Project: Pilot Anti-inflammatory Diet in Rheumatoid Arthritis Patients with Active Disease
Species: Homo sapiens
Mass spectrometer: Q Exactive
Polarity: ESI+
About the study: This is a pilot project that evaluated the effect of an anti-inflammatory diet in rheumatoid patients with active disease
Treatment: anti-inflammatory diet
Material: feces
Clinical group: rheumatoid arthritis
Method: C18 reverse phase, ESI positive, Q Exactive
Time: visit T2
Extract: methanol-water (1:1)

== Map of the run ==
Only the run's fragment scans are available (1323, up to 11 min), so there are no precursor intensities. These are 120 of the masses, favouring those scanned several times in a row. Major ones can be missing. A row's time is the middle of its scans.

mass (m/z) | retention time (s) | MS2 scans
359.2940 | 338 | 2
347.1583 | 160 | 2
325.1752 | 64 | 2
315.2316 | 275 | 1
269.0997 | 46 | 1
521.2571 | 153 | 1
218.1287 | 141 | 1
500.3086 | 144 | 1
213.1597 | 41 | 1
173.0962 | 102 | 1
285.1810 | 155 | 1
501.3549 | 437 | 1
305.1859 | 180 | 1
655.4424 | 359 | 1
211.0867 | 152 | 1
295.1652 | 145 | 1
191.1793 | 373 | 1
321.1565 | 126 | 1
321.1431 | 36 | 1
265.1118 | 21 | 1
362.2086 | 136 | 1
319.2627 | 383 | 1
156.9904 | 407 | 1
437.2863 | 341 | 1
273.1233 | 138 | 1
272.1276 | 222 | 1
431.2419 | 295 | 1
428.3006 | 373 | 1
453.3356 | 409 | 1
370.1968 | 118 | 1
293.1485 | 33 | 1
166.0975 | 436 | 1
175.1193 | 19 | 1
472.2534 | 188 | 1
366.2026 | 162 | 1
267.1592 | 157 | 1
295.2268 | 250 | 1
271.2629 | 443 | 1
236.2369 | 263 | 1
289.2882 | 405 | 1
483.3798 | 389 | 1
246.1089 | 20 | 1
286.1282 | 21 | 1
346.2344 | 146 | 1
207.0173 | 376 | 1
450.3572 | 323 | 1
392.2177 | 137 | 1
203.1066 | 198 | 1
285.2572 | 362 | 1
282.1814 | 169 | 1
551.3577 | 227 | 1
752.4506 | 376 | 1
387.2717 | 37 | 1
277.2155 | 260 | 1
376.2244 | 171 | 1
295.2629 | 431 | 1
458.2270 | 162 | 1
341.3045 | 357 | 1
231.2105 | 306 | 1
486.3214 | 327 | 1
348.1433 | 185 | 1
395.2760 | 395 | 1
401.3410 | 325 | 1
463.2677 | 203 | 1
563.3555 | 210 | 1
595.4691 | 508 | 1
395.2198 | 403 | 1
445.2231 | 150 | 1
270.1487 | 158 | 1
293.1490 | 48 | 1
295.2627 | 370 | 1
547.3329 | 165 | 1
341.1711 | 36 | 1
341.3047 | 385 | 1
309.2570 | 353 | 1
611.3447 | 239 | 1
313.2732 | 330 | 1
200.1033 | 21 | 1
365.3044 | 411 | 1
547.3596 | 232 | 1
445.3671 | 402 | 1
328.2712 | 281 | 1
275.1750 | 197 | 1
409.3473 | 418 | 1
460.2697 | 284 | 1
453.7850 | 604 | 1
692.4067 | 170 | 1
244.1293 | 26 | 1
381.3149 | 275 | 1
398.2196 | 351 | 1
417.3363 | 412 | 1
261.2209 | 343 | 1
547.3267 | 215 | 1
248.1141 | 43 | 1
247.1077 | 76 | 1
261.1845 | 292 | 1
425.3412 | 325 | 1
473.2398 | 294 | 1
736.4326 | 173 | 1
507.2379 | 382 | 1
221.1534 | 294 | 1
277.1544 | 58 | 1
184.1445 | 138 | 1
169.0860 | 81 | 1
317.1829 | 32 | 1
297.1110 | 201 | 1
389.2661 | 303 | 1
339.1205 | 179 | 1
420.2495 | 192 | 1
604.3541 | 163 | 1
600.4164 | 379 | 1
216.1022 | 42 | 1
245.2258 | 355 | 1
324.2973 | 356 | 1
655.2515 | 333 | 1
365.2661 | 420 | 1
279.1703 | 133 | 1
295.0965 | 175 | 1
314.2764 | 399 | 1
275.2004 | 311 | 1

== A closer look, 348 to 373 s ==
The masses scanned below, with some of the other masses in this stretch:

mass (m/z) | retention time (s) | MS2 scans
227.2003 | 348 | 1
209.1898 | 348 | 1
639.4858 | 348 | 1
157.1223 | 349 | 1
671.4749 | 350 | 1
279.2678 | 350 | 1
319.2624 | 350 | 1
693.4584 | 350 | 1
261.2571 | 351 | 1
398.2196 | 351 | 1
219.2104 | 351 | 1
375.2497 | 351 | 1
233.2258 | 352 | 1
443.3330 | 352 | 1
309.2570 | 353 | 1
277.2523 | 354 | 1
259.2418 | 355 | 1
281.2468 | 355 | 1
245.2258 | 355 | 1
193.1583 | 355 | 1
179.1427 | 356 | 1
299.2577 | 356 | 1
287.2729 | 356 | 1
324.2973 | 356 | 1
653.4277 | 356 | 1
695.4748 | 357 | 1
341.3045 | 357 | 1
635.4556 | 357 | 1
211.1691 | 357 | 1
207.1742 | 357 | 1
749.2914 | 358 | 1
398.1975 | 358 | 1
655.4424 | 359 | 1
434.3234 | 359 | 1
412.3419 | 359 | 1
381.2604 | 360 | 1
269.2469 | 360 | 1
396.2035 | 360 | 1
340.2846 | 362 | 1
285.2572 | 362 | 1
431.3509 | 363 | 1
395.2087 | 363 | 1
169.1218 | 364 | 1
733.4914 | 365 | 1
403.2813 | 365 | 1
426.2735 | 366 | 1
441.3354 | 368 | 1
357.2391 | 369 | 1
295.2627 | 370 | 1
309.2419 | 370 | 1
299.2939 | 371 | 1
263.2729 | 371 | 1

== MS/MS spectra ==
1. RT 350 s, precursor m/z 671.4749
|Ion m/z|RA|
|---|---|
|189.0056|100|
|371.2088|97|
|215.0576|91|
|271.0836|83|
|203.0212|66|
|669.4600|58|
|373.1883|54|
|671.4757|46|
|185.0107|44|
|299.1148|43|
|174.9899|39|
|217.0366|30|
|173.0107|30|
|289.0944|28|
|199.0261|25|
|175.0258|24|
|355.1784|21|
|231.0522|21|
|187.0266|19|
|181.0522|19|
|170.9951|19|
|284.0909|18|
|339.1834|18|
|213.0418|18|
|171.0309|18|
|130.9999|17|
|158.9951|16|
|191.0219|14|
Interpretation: Formula candidates: C36H68N2O7P+ 0.17.

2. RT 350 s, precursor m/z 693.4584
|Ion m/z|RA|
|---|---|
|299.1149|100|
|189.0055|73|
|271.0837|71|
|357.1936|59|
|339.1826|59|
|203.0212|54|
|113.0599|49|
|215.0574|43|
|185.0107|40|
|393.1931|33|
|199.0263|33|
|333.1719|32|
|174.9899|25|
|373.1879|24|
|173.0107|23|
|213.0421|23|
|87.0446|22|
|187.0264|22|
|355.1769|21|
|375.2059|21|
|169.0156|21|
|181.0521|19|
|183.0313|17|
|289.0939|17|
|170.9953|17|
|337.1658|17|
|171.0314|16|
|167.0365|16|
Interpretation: Low-mass fragments fit 113.0599 C6H9O2+, 87.0446 C4H7O2+. Formula candidates: C38H66N2O7P+ 0.10.

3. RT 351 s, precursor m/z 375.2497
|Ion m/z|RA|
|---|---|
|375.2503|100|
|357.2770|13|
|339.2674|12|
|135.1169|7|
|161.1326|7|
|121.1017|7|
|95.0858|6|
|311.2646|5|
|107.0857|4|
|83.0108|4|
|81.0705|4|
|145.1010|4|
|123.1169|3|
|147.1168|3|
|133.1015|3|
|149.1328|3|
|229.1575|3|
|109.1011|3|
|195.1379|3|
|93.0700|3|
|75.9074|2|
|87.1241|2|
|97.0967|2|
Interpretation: Ion formula probably C21H36NaO4+. This ion alone may not settle the call. Estimated probability 0.64.
Peaks:
- 81.0705 = C6H9+
- 83.0108 = C2H4NaO2+
- 93.0700 = C7H9+
- 95.0858 = C7H11+
- 107.0857 = C8H11+
- 109.1011 = C8H13+
- 121.1017 = C9H13+
- 123.1169 = C9H15+
- 133.1015 = C10H13+
- 135.1169 = C10H15+
- 145.1010 = C11H13+
- 147.1168 = C11H15+
- 149.1328 = C11H17+
- 161.1326 = C12H17+
- 195.1379 = C12H19O2+
- 229.1575 = C14H22NaO+
- 375.2503 = C21H36NaO4+ precursor

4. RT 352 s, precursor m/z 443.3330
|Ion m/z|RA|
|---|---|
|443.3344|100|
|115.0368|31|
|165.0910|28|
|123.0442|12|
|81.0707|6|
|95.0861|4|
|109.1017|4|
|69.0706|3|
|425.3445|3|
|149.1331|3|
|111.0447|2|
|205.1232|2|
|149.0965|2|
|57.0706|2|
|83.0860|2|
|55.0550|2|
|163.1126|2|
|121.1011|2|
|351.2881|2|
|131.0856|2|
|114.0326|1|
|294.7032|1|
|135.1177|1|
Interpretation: Low-mass fragments fit 163.1126 C11H15O+, 149.1331 C11H17+, 149.0965 C10H13O+, 123.0442 C7H7O2+, 121.1011 C9H13+, 111.0447 C6H7O2+, 109.1017 C8H13+, 95.0861 C7H11+, 83.0860 C6H11+, 81.0707 C6H9+, 69.0706 C5H9+, 57.0706 C4H9+, 55.0550 C4H7+.

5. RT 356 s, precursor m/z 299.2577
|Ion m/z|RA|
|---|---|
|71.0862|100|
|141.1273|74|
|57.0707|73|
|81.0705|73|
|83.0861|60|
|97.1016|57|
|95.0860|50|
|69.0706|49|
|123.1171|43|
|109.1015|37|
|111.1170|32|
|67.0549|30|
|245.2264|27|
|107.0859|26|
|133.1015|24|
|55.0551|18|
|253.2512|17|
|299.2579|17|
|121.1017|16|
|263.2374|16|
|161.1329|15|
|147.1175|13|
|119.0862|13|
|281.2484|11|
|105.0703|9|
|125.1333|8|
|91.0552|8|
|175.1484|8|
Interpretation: Composition C18H35O3+; not identified further. Estimated probability 1.00. Likely class: Fatty Acyls.
Peaks:
- 55.0551 = C4H7+
- 57.0707 = C4H9+
- 67.0549 = C5H7+
- 69.0706 = C5H9+
- 71.0862 = C5H11+
- 81.0705 = C6H9+
- 83.0861 = C6H11+
- 91.0552 = C7H7+
- 95.0860 = C7H11+
- 97.1016 = C7H13+
- 105.0703 = C8H9+
- 107.0859 = C8H11+
- 109.1015 = C8H13+
- 111.1170 = C8H15+
- 119.0862 = C9H11+
- 121.1017 = C9H13+
- 123.1171 = C9H15+
- 125.1333 = C9H17+
- 133.1015 = C10H13+
- 141.1273 = C9H17O+
- 147.1175 = C11H15+
- 161.1329 = C12H17+
- 245.2264 = C18H29+
- 263.2374 = C18H31O+
- 281.2484 = C18H33O2+
- 299.2579 = C18H35O3+ precursor

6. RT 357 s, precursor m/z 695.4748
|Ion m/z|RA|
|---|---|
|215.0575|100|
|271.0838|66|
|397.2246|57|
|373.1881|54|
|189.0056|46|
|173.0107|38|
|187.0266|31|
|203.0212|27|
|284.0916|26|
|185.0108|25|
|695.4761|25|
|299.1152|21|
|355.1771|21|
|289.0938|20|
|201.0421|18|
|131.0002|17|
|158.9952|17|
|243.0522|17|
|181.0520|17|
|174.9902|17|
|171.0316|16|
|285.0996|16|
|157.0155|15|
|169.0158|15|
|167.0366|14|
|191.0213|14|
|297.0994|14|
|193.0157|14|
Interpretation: Formula candidates: C38H68N2O7P+ 0.14.

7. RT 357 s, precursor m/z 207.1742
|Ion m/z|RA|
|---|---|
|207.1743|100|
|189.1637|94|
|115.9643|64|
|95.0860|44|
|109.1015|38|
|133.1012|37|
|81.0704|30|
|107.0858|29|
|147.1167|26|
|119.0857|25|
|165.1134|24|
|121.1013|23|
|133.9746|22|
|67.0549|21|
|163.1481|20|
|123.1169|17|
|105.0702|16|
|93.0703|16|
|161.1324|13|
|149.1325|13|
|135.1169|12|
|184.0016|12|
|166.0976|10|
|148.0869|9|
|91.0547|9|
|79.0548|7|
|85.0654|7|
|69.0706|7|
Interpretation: Composition C14H23O+; not identified further. Estimated probability 1.00.
Peaks:
- 67.0549 = C5H7+
- 69.0706 = C5H9+
- 79.0548 = C6H7+
- 81.0704 = C6H9+
- 85.0654 = C5H9O+
- 91.0547 = C7H7+
- 93.0703 = C7H9+
- 95.0860 = C7H11+
- 105.0702 = C8H9+
- 107.0858 = C8H11+
- 109.1015 = C8H13+
- 119.0857 = C9H11+
- 121.1013 = C9H13+
- 123.1169 = C9H15+
- 133.1012 = C10H13+
- 135.1169 = C10H15+
- 147.1167 = C11H15+
- 149.1325 = C11H17+
- 161.1324 = C12H17+
- 163.1481 = C12H19+
- 189.1637 = C14H21+
- 207.1743 = C14H23O+ precursor

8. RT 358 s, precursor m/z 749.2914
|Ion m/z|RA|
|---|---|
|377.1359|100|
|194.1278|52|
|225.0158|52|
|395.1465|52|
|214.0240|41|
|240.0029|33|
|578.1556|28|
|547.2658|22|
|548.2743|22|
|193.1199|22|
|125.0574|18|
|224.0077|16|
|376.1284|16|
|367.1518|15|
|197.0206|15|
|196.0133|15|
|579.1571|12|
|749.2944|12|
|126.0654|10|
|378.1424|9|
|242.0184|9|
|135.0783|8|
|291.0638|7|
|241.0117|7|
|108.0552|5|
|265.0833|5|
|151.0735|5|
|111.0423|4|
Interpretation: Low-mass fragments fit 108.0552 C5H6N3+. Formula candidates: C42H46NaO11+ 0.22.

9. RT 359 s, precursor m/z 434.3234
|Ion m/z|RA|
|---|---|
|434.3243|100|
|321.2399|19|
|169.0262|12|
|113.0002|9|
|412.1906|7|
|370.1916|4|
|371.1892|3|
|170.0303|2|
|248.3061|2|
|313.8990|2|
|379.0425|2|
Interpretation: Ion C24H45NNaO4+, likely [M+Na]+ of C24H45NO4; structure open. Estimated probability 0.90. Likely class: Carboxylic acids and derivatives. This ion alone may not settle the call.
Peaks:
- 321.2399 = C18H34NaO3+
- 434.3243 = C24H45NNaO4+ precursor

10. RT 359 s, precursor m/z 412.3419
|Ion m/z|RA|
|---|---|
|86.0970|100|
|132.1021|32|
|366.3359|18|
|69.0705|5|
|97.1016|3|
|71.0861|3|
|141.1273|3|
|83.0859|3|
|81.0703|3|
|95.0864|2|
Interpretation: Elutes with scan 9, and together they fit one molecule, C24H45NO4, as [M+Na]+ there and [M+H]+ here. So this ion is probably C24H46NO4+.
Peaks:
- 69.0705 = C5H9+
- 71.0861 = C5H11+
- 81.0703 = C6H9+
- 83.0859 = C6H11+
- 86.0970 = C5H12N+
- 95.0864 = C7H11+
- 97.1016 = C7H13+
- 132.1021 = C6H14NO2+
- 141.1273 = C9H17O+
- 366.3359 = C23H44NO2+

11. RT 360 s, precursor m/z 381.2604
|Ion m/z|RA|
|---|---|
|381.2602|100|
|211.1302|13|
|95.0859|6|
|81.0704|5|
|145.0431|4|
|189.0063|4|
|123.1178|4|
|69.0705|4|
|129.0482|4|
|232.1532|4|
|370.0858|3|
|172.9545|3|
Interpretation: Low-mass fragments fit 95.0859 C7H11+, 81.0704 C6H9+, 69.0705 C5H9+.

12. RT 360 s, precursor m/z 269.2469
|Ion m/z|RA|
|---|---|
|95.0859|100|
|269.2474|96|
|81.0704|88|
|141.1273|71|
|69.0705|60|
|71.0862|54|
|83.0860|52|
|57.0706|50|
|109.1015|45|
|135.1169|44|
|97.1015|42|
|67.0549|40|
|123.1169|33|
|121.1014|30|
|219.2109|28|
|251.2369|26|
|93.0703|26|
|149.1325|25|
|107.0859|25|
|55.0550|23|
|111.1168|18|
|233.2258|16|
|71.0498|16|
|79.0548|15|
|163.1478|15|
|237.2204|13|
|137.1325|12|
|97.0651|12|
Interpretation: Composition C17H33O2+; not identified further. Estimated probability 1.00.
Peaks:
- 55.0550 = C4H7+
- 57.0706 = C4H9+
- 67.0549 = C5H7+
- 69.0705 = C5H9+
- 71.0498 = C4H7O+
- 71.0862 = C5H11+
- 79.0548 = C6H7+
- 81.0704 = C6H9+
- 83.0860 = C6H11+
- 93.0703 = C7H9+
- 95.0859 = C7H11+
- 97.0651 = C6H9O+
- 97.1015 = C7H13+
- 107.0859 = C8H11+
- 109.1015 = C8H13+
- 111.1168 = C8H15+
- 121.1014 = C9H13+
- 123.1169 = C9H15+
- 135.1169 = C10H15+
- 137.1325 = C10H17+
- 141.1273 = C9H17O+
- 219.2109 = C16H27+
- 233.2258 = C17H29+
- 251.2369 = C17H31O+
- 269.2474 = C17H33O2+ precursor

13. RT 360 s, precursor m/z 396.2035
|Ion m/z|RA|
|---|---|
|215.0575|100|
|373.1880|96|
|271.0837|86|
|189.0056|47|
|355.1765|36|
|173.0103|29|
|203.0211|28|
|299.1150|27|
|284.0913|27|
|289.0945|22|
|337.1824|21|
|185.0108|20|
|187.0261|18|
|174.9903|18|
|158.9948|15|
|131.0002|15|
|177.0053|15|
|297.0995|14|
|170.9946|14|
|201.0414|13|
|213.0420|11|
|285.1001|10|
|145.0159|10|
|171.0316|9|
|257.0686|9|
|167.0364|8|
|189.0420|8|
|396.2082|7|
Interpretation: Reads as metal adduct ion. Estimated probability 0.60.

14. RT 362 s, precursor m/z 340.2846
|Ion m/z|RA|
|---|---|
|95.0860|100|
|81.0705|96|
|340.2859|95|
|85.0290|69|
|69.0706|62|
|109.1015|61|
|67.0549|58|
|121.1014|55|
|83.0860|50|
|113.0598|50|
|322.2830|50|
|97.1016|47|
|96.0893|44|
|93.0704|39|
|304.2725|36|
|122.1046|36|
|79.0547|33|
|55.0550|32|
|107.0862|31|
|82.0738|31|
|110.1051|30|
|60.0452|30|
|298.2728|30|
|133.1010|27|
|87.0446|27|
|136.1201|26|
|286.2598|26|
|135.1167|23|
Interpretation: Composition C20H38NO3+; not identified further. Estimated probability 1.00.
Peaks:
- 55.0550 = C4H7+
- 60.0452 = C2H6NO+
- 67.0549 = C5H7+
- 69.0706 = C5H9+
- 79.0547 = C6H7+
- 81.0705 = C6H9+
- 83.0860 = C6H11+
- 85.0290 = C4H5O2+
- 87.0446 = C4H7O2+
- 93.0704 = C7H9+
- 95.0860 = C7H11+
- 97.1016 = C7H13+
- 107.0862 = C8H11+
- 109.1015 = C8H13+
- 113.0598 = C6H9O2+
- 121.1014 = C9H13+
- 133.1010 = C10H13+
- 135.1167 = C10H15+
- 340.2859 = C20H38NO3+ precursor

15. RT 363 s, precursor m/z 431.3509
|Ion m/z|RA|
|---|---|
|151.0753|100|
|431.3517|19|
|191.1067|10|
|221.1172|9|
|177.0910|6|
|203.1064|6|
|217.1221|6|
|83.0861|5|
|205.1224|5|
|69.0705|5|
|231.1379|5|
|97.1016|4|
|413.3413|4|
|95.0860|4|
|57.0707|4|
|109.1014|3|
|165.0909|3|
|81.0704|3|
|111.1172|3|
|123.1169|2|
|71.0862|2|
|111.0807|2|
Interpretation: Composition C28H47O3+; not identified further. Estimated probability 1.00. Likely class: Prenol lipids.
Peaks:
- 69.0705 = C5H9+
- 83.0861 = C6H11+
- 95.0860 = C7H11+
- 97.1016 = C7H13+
- 151.0753 = C9H11O2+
- 177.0910 = C11H13O2+
- 191.1067 = C12H15O2+
- 203.1064 = C13H15O2+
- 205.1224 = C13H17O2+
- 217.1221 = C14H17O2+
- 221.1172 = C13H17O3+
- 231.1379 = C15H19O2+
- 413.3413 = C28H45O2+
- 431.3517 = C28H47O3+ precursor

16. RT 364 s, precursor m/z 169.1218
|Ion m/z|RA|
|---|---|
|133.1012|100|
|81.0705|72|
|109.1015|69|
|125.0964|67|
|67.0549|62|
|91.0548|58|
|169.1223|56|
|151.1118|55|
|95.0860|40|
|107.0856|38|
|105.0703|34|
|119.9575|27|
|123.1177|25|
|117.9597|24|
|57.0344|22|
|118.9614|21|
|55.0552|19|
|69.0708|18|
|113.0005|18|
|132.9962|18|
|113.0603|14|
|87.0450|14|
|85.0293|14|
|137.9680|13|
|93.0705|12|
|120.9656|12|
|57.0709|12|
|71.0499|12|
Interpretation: Composition C10H17O2+; not identified further. Estimated probability 1.00.
Peaks:
- 55.0552 = C4H7+
- 57.0344 = C3H5O+
- 57.0709 = C4H9+
- 67.0549 = C5H7+
- 69.0708 = C5H9+
- 71.0499 = C4H7O+
- 81.0705 = C6H9+
- 85.0293 = C4H5O2+
- 87.0450 = C4H7O2+
- 91.0548 = C7H7+
- 93.0705 = C7H9+
- 95.0860 = C7H11+
- 105.0703 = C8H9+
- 107.0856 = C8H11+
- 109.1015 = C8H13+
- 113.0603 = C6H9O2+
- 123.1177 = C9H15+
- 125.0964 = C8H13O+
- 133.1012 = C10H13+
- 151.1118 = C10H15O+
- 169.1223 = C10H17O2+ precursor

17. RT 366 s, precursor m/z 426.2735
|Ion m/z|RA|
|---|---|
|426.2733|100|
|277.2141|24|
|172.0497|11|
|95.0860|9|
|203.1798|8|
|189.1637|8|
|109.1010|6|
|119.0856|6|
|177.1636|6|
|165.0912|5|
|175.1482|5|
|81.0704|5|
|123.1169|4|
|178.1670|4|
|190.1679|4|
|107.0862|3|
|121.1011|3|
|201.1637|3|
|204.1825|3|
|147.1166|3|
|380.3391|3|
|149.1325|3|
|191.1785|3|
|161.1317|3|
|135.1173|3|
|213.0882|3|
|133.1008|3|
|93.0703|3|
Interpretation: Low-mass fragments fit 149.1325 C11H17+, 147.1166 C11H15+, 135.1173 C10H15+, 133.1008 C10H13+, 123.1169 C9H15+, 121.1011 C9H13+, 119.0856 C9H11+, 109.1010 C8H13+, 107.0862 C8H11+, 95.0860 C7H11+, 93.0703 C7H9+, 81.0704 C6H9+.

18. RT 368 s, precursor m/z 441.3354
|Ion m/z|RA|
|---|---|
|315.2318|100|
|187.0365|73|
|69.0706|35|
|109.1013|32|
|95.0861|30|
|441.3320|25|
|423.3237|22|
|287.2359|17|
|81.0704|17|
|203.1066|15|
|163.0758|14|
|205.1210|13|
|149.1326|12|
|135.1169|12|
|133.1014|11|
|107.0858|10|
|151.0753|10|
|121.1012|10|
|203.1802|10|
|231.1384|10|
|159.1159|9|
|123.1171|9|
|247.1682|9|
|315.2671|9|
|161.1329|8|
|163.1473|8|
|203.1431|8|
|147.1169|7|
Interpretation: Composition C29H45O3+; not identified further. Estimated probability 0.97.
Peaks:
- 69.0706 = C5H9+
- 81.0704 = C6H9+
- 95.0861 = C7H11+
- 107.0858 = C8H11+
- 109.1013 = C8H13+
- 121.1012 = C9H13+
- 123.1171 = C9H15+
- 133.1014 = C10H13+
- 135.1169 = C10H15+
- 147.1169 = C11H15+
- 149.1326 = C11H17+
- 151.0753 = C9H11O2+
- 161.1329 = C12H17+
- 163.0758 = C10H11O2+
- 203.1066 = C13H15O2+
- 203.1431 = C14H19O+
- 203.1802 = C15H23+
- 231.1384 = C15H19O2+
- 315.2318 = C21H31O2+
- 441.3320 = C29H45O3+ precursor

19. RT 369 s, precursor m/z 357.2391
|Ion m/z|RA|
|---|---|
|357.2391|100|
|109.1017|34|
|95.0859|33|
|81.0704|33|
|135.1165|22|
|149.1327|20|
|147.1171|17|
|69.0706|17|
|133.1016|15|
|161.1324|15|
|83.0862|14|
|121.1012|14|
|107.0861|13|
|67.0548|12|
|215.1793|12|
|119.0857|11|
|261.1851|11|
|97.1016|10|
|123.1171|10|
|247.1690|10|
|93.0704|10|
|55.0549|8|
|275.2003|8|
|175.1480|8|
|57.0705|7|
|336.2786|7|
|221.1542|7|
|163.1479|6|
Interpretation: Low-mass fragments fit 163.1479 C12H19+, 161.1324 C12H17+, 149.1327 C11H17+, 147.1171 C11H15+, 135.1165 C10H15+, 133.1016 C10H13+, 123.1171 C9H15+, 121.1012 C9H13+, 119.0857 C9H11+, 109.1017 C8H13+, 107.0861 C8H11+, 97.1016 C7H13+, 95.0859 C7H11+, 93.0704 C7H9+, 83.0862 C6H11+, 81.0704 C6H9+, 69.0706 C5H9+, 67.0548 C5H7+, 57.0705 C4H9+, 55.0549 C4H7+. Formula candidates: C18H33N2O5+ 0.19.

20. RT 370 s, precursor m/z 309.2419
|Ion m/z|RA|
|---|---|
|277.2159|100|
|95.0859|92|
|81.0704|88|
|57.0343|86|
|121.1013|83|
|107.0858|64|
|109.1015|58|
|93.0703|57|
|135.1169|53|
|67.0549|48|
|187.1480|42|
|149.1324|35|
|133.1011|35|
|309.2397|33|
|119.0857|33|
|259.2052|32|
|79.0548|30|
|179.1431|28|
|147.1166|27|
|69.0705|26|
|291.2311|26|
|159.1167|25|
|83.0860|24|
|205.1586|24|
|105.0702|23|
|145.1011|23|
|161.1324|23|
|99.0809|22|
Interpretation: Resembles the [M+H-H2O]+ spectrum of FA 18:1;O methyl ester (m/z 295.2632); the precursor differs by +O -H2. That gives C19H33O3+. The link is tentative.
Peaks:
- 67.0549 = C5H7+
- 69.0705 = C5H9+
- 79.0548 = C6H7+
- 81.0704 = C6H9+
- 83.0860 = C6H11+
- 93.0703 = C7H9+
- 95.0859 = C7H11+
- 99.0809 = C6H11O+
- 105.0702 = C8H9+
- 107.0858 = C8H11+
- 109.1015 = C8H13+
- 119.0857 = C9H11+
- 121.1013 = C9H13+
- 133.1011 = C10H13+
- 135.1169 = C10H15+
- 147.1166 = C11H15+
- 149.1324 = C11H17+
- 161.1324 = C12H17+
- 179.1431 = C12H19O+
- 259.2052 = C18H27O+
- 277.2159 = C18H29O2+
- 309.2397 = C19H33O3+ precursor

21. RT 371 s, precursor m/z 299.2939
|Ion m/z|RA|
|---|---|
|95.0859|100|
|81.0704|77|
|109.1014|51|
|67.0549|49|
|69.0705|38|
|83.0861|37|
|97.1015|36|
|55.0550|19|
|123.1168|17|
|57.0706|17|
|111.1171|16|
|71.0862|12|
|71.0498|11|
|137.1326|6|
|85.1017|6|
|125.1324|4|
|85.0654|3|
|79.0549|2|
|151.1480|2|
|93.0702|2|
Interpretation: Ion C19H39O2+, likely [M+H]+ of C19H38O2; structure open. Estimated probability 0.86.
Peaks:
- 55.0550 = C4H7+
- 57.0706 = C4H9+
- 67.0549 = C5H7+
- 69.0705 = C5H9+
- 71.0498 = C4H7O+
- 71.0862 = C5H11+
- 81.0704 = C6H9+
- 83.0861 = C6H11+
- 85.1017 = C6H13+
- 95.0859 = C7H11+
- 97.1015 = C7H13+
- 109.1014 = C8H13+
- 111.1171 = C8H15+
- 123.1168 = C9H15+
- 137.1326 = C10H17+
Chance of each structure for C19H38O2 [M+H]+:
- nonadec-10-ene-1,2-diol, CCCCCCCCC=CCCCCCCCC(O)CO, p=7%
- 10-hydroxynonadecan-2-one, CCCCCCCCCC(O)CCCCCCCC(C)=O, p=5%
- none of these, p=88%

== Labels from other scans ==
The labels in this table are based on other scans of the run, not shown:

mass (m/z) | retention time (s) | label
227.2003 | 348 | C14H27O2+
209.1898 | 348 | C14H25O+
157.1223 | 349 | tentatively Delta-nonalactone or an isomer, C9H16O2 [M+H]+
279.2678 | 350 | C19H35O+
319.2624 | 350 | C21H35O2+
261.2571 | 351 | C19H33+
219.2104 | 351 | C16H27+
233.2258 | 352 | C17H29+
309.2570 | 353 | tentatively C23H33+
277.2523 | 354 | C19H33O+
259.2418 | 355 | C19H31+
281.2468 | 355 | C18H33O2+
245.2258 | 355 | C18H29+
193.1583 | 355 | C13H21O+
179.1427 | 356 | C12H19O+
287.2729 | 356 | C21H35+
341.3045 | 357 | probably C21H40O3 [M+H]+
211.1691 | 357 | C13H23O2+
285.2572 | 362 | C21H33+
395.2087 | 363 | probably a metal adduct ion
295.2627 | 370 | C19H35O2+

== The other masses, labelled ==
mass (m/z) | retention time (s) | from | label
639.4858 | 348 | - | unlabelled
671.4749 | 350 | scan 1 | unlabelled
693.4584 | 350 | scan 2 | unlabelled
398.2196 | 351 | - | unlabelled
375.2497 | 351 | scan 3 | tentatively C21H36NaO4+
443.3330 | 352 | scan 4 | unlabelled
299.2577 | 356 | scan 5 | C18H35O3+
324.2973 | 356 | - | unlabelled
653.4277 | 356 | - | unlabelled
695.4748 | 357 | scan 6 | unlabelled
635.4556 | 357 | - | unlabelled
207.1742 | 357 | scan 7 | C14H23O+
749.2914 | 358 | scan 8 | unlabelled
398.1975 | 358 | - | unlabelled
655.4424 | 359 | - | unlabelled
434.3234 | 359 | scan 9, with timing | probably [M+Na]+ of the molecule that gives 412.3419 (C24H45NO4)
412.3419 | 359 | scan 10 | probably C24H45NO4 [M+H]+
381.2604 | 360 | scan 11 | unlabelled
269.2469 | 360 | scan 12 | C17H33O2+
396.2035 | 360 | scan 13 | probably a metal adduct ion
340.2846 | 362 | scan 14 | C20H38NO3+
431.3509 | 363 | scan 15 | C28H47O3+
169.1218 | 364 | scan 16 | C10H17O2+
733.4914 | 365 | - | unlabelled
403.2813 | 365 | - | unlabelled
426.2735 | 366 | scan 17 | unlabelled
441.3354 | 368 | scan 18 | C29H45O3+
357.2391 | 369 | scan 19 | unlabelled
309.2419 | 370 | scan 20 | C19H33O3+
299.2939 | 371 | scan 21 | probably C19H38O2 [M+H]+
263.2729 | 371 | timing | probably [M+H-2H2O]+ of the molecule that gives 299.2939 (C19H38O2)

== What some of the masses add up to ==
- At 359 s, 2 masses probably come from one molecule, C24H45NO4: 412.3419 [M+H]+ and 434.3234 [M+Na]+.
- At 371 s, 2 masses probably come from one molecule, C19H38O2: 299.2939 [M+H]+ and 263.2729 [M+H-2H2O]+.